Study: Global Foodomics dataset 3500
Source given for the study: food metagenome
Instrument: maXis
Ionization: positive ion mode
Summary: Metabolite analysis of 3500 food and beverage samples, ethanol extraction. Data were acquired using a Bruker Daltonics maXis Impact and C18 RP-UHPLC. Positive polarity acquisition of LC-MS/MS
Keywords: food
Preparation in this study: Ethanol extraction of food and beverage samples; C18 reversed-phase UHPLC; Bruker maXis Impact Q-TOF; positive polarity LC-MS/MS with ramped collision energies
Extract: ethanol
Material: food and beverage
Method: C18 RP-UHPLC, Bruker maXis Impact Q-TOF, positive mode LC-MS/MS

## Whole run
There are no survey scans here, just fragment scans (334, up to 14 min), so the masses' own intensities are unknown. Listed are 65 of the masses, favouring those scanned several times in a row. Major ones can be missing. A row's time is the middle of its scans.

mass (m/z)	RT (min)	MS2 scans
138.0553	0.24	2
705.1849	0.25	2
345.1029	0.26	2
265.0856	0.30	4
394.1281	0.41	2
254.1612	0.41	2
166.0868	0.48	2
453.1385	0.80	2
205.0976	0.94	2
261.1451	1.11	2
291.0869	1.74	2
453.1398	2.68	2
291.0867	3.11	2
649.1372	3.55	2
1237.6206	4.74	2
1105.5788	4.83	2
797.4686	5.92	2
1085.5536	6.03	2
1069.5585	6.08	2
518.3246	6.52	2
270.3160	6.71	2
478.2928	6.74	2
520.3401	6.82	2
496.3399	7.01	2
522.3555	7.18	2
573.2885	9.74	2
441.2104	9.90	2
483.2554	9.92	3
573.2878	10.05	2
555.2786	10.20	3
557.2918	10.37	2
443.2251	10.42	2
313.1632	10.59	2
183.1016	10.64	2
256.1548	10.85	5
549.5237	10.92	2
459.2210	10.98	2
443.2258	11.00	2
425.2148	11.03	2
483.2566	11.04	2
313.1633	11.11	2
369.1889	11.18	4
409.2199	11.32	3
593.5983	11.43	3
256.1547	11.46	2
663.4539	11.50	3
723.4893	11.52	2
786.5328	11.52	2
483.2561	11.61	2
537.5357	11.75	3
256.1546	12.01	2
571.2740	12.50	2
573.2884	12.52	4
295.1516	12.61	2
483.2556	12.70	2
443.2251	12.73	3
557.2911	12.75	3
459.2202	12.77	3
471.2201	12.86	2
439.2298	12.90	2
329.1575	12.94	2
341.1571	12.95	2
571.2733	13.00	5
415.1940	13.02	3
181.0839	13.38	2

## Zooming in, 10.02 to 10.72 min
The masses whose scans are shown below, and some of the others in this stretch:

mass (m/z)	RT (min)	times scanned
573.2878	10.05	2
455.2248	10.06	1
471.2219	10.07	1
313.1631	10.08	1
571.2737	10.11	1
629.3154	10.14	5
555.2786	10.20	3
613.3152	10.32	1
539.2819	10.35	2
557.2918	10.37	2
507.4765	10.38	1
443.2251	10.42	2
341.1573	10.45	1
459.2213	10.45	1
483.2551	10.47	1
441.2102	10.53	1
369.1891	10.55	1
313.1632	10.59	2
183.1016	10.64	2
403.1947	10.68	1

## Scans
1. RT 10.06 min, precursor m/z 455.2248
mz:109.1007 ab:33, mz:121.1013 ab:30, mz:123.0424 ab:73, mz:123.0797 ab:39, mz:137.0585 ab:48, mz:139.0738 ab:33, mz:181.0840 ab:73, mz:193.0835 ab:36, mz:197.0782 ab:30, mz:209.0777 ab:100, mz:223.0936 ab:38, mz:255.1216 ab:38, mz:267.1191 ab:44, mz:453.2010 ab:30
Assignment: Best ion formula, uncertain: C21H36NaO9+. A better scan would help confirm this. (p = 0.64).
Peak assignments: 193.0835 C9H14NaO3+; 139.0738 C6H12NaO2+; 121.1013 C9H13+; 109.1007 C8H13+

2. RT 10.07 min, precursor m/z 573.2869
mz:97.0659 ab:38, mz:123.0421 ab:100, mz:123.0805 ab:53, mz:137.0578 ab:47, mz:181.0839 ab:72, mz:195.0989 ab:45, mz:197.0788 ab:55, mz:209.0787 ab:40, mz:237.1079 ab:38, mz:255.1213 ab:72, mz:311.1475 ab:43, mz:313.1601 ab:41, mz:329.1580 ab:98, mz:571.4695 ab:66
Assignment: By mass alone: 97.0659 C6H9O+. No formula scored well. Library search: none.

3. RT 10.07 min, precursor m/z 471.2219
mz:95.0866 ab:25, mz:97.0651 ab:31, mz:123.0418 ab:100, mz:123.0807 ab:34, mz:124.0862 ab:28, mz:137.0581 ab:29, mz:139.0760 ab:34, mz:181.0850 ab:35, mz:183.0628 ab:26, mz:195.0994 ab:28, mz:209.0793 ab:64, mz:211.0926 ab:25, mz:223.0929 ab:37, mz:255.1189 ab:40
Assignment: By mass alone: 95.0866 C7H11+. No formula scored well. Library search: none.

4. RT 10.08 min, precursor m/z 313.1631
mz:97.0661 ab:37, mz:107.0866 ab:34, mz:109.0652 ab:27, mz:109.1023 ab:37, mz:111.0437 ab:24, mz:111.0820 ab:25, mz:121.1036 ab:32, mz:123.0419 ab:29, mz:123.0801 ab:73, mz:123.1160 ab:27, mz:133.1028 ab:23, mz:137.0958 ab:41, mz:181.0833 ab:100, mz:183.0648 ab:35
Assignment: Best ion formula, uncertain: C16H25O6+. The call may need more than this one scan.

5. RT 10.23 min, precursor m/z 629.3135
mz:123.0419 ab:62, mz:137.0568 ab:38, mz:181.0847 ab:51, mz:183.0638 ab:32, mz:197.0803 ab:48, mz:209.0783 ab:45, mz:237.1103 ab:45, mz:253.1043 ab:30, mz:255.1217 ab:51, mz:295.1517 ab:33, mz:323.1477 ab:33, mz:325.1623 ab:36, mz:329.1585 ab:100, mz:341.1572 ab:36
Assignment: No formula scored well. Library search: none.

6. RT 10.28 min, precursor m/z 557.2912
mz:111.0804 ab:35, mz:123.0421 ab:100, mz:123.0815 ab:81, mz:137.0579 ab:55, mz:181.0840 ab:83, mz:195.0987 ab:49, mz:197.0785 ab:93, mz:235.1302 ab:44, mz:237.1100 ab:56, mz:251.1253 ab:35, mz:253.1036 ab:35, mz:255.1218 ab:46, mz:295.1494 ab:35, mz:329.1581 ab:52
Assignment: No formula scored well. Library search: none.

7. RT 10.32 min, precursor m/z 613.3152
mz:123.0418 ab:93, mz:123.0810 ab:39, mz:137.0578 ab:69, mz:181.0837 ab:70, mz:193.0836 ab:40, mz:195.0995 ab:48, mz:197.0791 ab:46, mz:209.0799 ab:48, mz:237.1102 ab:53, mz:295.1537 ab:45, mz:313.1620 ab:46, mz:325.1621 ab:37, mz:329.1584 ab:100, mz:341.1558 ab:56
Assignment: No formula scored well. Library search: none.

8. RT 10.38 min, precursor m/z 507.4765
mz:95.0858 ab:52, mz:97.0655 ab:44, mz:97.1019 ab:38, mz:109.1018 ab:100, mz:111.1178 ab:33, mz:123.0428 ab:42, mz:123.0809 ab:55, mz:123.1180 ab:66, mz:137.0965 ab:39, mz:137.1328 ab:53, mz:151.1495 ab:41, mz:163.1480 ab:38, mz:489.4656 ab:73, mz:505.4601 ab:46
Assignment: Neutral losses: H2O to 489.4656. By mass alone: 163.1480 C12H19+, 151.1495 C11H19+, 137.1328 C10H17+, 123.1180 C9H15+, 111.1178 C8H15+, 109.1018 C8H13+, 97.1019 C7H13+, 97.0655 C6H9O+, 95.0858 C7H11+. No formula scored well. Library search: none.

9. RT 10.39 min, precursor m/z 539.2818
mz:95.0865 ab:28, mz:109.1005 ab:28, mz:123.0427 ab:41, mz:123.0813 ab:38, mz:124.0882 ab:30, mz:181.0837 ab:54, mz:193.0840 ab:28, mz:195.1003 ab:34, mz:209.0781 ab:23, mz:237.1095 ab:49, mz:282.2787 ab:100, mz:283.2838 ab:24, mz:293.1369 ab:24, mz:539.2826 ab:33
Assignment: By mass alone: 95.0865 C7H11+. No formula scored well. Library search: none.

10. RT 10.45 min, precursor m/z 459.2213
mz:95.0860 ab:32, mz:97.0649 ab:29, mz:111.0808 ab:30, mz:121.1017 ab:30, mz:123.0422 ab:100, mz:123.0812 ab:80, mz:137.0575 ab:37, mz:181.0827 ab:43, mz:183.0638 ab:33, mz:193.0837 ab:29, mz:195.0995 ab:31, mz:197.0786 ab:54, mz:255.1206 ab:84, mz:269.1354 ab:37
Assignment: By mass alone: 121.1017 C9H13+, 95.0860 C7H11+. No formula scored well. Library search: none.

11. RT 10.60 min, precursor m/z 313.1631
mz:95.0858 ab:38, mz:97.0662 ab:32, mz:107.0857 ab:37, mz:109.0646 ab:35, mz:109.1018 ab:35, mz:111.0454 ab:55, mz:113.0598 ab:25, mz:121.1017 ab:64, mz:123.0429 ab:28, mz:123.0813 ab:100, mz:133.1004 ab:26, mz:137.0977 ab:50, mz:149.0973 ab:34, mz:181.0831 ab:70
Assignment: Best ion formula, uncertain: C16H25O6+. The call may need more than this one scan. (p = 0.63).
Peak assignments: 149.0973 C10H13O+; 137.0977 C9H13O+; 121.1017 C9H13+; 113.0598 C6H9O2+; 111.0454 C6H7O2+; 109.1018 C8H13+; 109.0646 C7H9O+; 107.0857 C8H11+; 97.0662 C6H9O+; 95.0858 C7H11+

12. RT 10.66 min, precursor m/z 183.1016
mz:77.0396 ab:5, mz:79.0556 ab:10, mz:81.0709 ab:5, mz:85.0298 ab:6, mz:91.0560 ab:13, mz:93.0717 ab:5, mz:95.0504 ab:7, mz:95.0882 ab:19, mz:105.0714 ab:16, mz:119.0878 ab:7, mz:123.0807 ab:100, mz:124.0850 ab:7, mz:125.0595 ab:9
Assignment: Best ion formula, uncertain: C10H15O3+. The call may need more than this one scan. (p = 0.83).
Peak assignments: 125.0595 C7H9O2+ (loss of C3H6O); 95.0504 C6H7O+ (loss of C4H8O2); 81.0709 C6H9+; 77.0396 C6H5+

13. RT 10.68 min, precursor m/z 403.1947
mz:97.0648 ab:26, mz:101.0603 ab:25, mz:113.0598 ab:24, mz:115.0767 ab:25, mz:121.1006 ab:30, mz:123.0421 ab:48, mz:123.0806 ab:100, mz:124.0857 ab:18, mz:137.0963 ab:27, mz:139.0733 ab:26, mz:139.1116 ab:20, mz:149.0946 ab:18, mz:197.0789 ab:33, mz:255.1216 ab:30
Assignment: By mass alone: 115.0767 C6H11O2+, 101.0603 C5H9O2+. Ranked ion formulas (unconfirmed): C17H32NaO9+, score 0.16. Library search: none.

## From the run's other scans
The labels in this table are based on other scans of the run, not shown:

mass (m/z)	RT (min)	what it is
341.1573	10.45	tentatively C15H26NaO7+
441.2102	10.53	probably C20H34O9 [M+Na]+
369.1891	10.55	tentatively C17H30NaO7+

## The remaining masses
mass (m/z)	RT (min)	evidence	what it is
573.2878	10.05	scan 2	no label
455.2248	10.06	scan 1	tentatively C21H36NaO9+
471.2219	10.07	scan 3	no label
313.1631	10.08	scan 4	tentatively C16H25O6+
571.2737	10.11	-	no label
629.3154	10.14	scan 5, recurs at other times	no label (perhaps background, or a peak's tail)
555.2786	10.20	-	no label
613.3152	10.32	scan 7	no label
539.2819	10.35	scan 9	no label
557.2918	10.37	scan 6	no label
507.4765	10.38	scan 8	no label
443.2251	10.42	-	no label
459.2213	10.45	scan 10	no label
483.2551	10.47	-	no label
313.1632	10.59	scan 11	tentatively C16H25O6+
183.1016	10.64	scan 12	tentatively C10H15O3+
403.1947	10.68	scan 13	no label